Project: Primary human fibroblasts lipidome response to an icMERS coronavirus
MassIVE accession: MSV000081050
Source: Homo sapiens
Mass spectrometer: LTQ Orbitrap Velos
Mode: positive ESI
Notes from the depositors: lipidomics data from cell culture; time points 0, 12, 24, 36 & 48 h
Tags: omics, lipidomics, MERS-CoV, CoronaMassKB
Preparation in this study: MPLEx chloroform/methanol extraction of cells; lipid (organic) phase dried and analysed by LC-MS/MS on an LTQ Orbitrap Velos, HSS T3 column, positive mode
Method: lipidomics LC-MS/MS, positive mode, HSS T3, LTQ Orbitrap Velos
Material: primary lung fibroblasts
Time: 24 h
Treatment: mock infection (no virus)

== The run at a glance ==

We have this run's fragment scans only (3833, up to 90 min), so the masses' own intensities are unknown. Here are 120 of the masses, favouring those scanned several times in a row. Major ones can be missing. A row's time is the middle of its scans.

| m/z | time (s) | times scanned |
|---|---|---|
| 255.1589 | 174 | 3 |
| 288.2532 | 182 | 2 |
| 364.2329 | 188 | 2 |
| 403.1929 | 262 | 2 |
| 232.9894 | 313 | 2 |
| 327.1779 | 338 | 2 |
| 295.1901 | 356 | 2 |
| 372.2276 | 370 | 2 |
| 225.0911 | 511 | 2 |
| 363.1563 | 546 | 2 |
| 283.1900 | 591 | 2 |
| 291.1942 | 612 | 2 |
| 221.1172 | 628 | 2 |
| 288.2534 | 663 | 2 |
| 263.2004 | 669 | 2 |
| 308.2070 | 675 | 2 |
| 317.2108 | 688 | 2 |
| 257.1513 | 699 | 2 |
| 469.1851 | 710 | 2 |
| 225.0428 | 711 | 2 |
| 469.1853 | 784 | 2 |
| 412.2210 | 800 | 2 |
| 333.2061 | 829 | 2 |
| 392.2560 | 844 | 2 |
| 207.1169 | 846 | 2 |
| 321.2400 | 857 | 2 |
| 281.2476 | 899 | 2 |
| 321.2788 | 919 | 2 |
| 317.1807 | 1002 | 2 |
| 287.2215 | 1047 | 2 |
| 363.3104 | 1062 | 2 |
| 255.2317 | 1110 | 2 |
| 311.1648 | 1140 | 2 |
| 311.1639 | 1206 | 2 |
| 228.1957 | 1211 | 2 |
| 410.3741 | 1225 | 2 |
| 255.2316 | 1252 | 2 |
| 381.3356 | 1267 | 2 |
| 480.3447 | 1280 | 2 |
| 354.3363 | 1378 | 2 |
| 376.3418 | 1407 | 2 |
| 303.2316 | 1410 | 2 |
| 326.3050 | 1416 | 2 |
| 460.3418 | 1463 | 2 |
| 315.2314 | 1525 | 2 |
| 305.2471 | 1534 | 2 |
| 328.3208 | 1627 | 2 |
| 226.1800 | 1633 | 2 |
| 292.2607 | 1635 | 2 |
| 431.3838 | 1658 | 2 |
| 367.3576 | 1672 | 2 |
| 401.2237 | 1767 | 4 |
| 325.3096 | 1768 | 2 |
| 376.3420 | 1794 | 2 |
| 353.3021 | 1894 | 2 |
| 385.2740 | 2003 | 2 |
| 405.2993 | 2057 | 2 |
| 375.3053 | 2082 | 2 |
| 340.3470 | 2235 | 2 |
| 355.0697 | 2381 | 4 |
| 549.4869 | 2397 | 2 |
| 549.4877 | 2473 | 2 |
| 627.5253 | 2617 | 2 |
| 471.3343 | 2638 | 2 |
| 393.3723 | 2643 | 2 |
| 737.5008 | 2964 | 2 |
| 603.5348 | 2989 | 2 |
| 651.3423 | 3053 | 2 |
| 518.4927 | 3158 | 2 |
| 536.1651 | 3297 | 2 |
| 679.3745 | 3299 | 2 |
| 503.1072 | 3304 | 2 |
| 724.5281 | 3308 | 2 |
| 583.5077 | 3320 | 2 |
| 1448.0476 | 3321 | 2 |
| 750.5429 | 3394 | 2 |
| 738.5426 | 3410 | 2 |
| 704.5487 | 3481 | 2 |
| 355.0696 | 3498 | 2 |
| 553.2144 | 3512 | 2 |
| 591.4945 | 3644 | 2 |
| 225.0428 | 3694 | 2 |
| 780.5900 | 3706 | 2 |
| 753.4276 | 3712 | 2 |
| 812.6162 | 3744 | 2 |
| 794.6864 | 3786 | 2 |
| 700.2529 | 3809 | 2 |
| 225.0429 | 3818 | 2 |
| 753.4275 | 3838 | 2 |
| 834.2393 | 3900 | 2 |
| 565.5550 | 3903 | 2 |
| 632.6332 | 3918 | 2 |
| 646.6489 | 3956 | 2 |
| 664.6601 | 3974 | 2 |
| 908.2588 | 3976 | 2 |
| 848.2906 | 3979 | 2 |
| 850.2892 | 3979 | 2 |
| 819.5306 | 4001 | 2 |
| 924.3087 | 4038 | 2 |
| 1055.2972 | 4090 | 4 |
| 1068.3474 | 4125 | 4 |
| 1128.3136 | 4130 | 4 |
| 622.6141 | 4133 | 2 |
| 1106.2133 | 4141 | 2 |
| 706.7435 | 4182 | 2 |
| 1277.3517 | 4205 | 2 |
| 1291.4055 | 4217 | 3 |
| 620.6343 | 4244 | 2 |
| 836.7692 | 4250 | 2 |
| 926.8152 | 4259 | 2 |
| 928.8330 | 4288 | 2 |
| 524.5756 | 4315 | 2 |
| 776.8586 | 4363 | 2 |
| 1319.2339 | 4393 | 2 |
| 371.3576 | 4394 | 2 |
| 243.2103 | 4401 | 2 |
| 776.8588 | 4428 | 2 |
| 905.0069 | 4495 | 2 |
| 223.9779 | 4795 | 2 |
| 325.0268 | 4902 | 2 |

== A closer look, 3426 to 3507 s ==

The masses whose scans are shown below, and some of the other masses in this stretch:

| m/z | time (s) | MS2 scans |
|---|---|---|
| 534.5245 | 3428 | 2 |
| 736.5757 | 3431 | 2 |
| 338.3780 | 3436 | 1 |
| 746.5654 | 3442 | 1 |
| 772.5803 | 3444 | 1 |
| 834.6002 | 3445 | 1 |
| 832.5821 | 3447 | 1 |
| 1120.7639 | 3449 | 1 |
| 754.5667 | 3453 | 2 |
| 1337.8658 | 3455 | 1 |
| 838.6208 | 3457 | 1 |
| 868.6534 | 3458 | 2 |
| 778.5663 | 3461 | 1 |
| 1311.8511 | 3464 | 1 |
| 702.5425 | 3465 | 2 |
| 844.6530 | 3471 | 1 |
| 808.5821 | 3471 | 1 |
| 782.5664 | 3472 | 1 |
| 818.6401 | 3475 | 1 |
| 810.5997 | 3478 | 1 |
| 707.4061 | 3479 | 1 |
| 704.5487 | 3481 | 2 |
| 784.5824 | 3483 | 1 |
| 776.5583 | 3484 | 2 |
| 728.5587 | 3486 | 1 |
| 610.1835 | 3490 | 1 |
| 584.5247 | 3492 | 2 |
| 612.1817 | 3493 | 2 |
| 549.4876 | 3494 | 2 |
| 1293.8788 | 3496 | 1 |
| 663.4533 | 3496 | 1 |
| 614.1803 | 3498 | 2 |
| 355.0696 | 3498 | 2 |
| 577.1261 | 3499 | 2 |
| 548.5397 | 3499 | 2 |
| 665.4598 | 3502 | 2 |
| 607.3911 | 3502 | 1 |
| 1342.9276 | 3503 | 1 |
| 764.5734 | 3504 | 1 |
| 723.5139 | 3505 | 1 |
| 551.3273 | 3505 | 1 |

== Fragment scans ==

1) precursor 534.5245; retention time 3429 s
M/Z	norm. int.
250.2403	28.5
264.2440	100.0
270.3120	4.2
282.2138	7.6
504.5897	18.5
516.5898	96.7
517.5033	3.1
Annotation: Composition C35H68NO2+; not identified further. A better scan would help confirm this. Some main peaks are unassigned, so the spectrum may be mixed.

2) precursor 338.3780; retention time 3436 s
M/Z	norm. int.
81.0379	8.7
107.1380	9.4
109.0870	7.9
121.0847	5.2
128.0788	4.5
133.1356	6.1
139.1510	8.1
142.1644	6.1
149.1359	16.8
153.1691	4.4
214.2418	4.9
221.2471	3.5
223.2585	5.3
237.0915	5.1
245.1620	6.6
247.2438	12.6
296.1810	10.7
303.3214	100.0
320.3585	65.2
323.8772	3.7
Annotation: Ion formula probably C23H48N+. A better scan would help confirm this. Some main peaks are unassigned, so the spectrum may be mixed.

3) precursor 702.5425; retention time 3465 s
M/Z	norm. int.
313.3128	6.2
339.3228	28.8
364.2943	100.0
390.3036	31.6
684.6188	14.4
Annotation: Composition C39H77NO7P+; not identified further. A better scan would help confirm this.

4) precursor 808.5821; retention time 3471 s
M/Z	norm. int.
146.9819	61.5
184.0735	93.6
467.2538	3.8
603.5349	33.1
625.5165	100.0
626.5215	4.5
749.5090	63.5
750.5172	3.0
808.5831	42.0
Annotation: Ion formula probably C44H84NNaO8P+. Likely class: Glycerophospholipids. A better scan would help confirm this.
Peak formulas, by exact mass:
808.5831 precursor
749.5090 C41H75NaO8P+ loss of C3H9N
603.5349 C39H71O4+
146.9819 C2H5NaO4P+

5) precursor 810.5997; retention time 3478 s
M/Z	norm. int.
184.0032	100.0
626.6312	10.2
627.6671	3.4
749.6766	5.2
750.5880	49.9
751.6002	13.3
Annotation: Likely the lipid PC 38:4 (C46H84NO8P, [M+H]+).
Peak formulas, by exact mass:
751.6002 C45H84O6P+ loss of CHNO2

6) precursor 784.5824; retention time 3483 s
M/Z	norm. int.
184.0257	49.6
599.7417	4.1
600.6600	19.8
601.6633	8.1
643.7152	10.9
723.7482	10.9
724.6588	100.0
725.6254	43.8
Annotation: Ion formula probably C44H83NO8P+. A better scan would help confirm this. Some main peaks are unassigned, so the spectrum may be mixed.

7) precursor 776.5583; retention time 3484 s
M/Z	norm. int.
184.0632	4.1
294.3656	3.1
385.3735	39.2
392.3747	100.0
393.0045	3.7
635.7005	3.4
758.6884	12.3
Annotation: Ion formula probably C45H79NO7P+. A better scan would help confirm this. Some main peaks are unassigned, so the spectrum may be mixed.

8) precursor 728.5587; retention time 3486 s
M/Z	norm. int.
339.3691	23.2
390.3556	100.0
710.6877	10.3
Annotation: Ion formula probably C41H79NO7P+.

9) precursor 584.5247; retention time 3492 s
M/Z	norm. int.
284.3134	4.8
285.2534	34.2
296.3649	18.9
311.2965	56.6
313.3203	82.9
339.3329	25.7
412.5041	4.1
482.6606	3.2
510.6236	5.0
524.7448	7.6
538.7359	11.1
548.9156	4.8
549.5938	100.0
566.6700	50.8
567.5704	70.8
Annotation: Ion formula probably C35H70NO5+. A better scan would help confirm this. Some main peaks are unassigned, so the spectrum may be mixed.

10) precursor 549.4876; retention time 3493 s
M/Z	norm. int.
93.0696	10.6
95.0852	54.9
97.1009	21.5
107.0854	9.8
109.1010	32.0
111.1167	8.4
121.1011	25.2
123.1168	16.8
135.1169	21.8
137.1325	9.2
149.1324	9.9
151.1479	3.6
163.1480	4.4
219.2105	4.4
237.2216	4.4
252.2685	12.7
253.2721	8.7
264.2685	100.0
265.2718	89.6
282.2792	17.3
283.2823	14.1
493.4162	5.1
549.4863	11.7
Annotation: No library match. No confident formula. Fragments with one fitting formula: 149.1324 C11H17+, 137.1325 C10H17+, 135.1169 C10H15+, 123.1168 C9H15+, 121.1011 C9H13+, 111.1167 C8H15+, 109.1010 C8H13+, 107.0854 C8H11+, 97.1009 C7H13+, 95.0852 C7H11+, 93.0696 C7H9+.

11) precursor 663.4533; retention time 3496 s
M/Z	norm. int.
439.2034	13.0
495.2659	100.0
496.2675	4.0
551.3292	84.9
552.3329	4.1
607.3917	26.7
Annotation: [M+H]+ of C42H63O4P; best candidate, uncertain: Tris(2,4-di-tert-butylphenyl)phosphate, CC(C)(C)c1ccc(OP(=O)(Oc2ccc(C(C)(C)C)cc2C(C)(C)C)Oc2ccc(C(C)(C)C)cc2C(C)(C)C)c(C(C)(C)C)c1. Likely class: Organic phosphoric acids and derivatives.
Peak formulas, by exact mass:
607.3917 C38H56O4P+ loss of C4H8
551.3292 C34H48O4P+
495.2659 C30H40O4P+
439.2034 C26H32O4P+
Possible structures for C42H63O4P [M+H]+ (probability):
63% Tris(2,4-di-tert-butylphenyl)phosphate, CC(C)(C)c1ccc(OP(=O)(Oc2ccc(C(C)(C)C)cc2C(C)(C)C)Oc2ccc(C(C)(C)C)cc2C(C)(C)C)c(C(C)(C)C)c1
37% not listed

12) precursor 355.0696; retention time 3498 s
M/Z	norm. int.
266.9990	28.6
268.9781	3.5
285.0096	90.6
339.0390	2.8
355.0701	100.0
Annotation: Likely siloxane background ion.

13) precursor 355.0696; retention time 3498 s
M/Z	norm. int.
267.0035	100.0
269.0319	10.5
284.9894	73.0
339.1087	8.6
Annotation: Likely siloxane background ion. A better scan would help confirm this.

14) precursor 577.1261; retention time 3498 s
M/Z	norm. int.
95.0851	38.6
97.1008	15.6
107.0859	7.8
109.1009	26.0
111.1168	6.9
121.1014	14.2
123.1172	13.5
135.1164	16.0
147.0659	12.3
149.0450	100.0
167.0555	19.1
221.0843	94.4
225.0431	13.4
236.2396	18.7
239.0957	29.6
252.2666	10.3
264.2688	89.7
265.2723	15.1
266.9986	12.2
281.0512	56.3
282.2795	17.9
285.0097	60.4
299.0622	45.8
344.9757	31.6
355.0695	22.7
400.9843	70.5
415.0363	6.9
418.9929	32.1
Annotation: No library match. No confident formula. Fragments with one fitting formula: 135.1164 C10H15+, 123.1172 C9H15+, 121.1014 C9H13+, 111.1168 C8H15+, 109.1009 C8H13+, 107.0859 C8H11+, 97.1008 C7H13+, 95.0851 C7H11+.

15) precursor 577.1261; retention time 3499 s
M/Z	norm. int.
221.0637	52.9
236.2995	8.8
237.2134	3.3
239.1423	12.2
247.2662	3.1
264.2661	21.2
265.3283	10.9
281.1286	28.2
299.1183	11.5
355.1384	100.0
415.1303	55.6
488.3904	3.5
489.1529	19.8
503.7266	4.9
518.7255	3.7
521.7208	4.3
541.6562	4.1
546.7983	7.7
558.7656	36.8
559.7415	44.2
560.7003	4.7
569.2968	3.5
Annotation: Likely siloxane background ion. A better scan would help confirm this.

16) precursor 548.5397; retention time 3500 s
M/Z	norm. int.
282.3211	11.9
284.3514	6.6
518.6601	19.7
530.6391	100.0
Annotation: Composition C36H70NO2+; not identified further. A better scan would help confirm this. Some main peaks are unassigned, so the spectrum may be mixed.

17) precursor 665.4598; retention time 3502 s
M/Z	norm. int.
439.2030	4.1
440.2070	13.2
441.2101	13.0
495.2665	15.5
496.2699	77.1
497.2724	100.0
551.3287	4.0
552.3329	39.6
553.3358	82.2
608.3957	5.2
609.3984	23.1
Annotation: Ion formula probably C42H64O4P+. What was isolated is the M+2 isotope of that ion.

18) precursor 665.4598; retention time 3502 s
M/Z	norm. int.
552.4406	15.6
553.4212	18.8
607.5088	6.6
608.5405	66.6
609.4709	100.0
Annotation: Ion formula probably C42H64O4P+. What was isolated is the M+2 isotope of that ion.

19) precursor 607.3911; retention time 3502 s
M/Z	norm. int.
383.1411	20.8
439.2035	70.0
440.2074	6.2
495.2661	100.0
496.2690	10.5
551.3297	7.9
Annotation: Ion C38H56O4P+, likely [M+H]+ of C38H55O4P; structure open. Likely class: Organic phosphoric acids and derivatives.
Peak formulas, by exact mass:
551.3297 C34H48O4P+ loss of C4H8
495.2661 C30H40O4P+
439.2035 C26H32O4P+
383.1411 C22H24O4P+
Possible structures for C38H55O4P [M+H]+ (probability):
16% CC(C)(C)c1ccc(OP(=O)(Oc2ccc(C(C)(C)C)cc2C(C)(C)C)Oc2ccc(C(C)(C)C)cc2C(C)(C)C)cc1 (in silico)
4% (2-tert-butylphenyl) bis(2,4-ditert-butylphenyl) phosphate, CC(C)(C)c1ccc(OP(=O)(Oc2ccccc2C(C)(C)C)Oc2ccc(C(C)(C)C)cc2C(C)(C)C)c(C(C)(C)C)c1
80% not listed

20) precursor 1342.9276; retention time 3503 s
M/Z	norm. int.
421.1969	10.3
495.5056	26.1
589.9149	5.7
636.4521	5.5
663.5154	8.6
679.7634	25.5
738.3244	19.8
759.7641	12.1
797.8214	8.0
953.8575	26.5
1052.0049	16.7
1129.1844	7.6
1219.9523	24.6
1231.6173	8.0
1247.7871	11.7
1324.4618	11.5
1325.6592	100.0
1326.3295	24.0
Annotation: Ion formula probably C84H130NO8P2+. Another ion of the same compound would help confirm this. Some main peaks are unassigned, so the spectrum may be mixed.

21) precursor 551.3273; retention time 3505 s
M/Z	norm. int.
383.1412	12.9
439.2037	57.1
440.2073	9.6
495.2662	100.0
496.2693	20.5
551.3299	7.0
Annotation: Ion C34H48O4P+, likely [M+H]+ of C34H47O4P; structure open.
Peak formulas, by exact mass:
551.3299 precursor
495.2662 C30H40O4P+ loss of C4H8
439.2037 C26H32O4P+
383.1412 C22H24O4P+
Possible structures for C34H47O4P [M+H]+ (probability):
19% bis(2,4-ditert-butylphenyl) phenyl phosphate, CC(C)(C)c1ccc(OP(=O)(Oc2ccccc2)Oc2ccc(C(C)(C)C)cc2C(C)(C)C)c(C(C)(C)C)c1
3% CC(C)(C)c1ccc(OP(=O)(Oc2ccc(C(C)(C)C)cc2)Oc2ccc(C(C)(C)C)cc2C(C)(C)C)cc1 (in silico)
78% not listed

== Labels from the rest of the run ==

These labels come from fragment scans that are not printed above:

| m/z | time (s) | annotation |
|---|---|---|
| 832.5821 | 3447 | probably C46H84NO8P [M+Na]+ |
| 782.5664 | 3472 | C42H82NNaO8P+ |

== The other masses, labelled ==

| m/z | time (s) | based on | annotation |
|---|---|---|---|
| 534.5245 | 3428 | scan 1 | probably C35H68NO2+ (the spectrum may be mixed) |
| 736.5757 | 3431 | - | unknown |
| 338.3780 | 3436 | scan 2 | tentatively C23H48N+ (the spectrum may be mixed) |
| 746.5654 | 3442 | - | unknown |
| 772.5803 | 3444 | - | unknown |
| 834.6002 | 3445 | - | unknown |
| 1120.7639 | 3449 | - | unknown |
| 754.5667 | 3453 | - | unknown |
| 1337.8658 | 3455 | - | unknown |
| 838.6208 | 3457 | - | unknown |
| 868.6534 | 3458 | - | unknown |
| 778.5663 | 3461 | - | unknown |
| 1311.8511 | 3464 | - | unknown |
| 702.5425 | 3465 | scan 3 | probably C39H77NO7P+ |
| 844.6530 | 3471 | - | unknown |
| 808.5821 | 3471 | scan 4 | tentatively C44H84NNaO8P+ |
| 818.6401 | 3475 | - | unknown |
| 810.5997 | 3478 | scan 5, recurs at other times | likely PC 38:4, C46H84NO8P [M+H]+ (perhaps background, or a peak's tail) |
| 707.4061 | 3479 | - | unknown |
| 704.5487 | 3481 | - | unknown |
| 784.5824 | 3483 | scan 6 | tentatively C44H83NO8P+ (the spectrum may be mixed) |
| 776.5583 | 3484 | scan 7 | tentatively C45H79NO7P+ (the spectrum may be mixed) |
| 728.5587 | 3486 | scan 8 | tentatively C41H79NO7P+ |
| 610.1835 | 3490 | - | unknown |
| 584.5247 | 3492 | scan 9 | tentatively C35H70NO5+ (the spectrum may be mixed) |
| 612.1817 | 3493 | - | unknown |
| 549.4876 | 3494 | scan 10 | unknown |
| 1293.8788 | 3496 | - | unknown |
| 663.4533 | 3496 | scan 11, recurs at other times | tentatively Tris(2,4-di-tert-butylphenyl)phosphate, C42H63O4P [M+H]+, usually a lab contaminant (perhaps background, or a peak's tail) |
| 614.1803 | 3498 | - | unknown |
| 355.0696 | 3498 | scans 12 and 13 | probably a siloxane background ion |
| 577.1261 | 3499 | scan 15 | probably a siloxane background ion |
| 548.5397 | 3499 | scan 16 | probably C36H70NO2+ (the spectrum may be mixed) |
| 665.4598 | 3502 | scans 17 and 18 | perhaps an isotope peak of C42H64O4P+ |
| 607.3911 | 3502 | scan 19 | probably C38H55O4P [M+H]+ |
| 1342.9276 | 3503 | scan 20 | tentatively C84H130NO8P2+ (the spectrum may be mixed) |
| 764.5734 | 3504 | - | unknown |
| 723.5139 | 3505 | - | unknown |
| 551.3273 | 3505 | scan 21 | probably C34H47O4P [M+H]+ |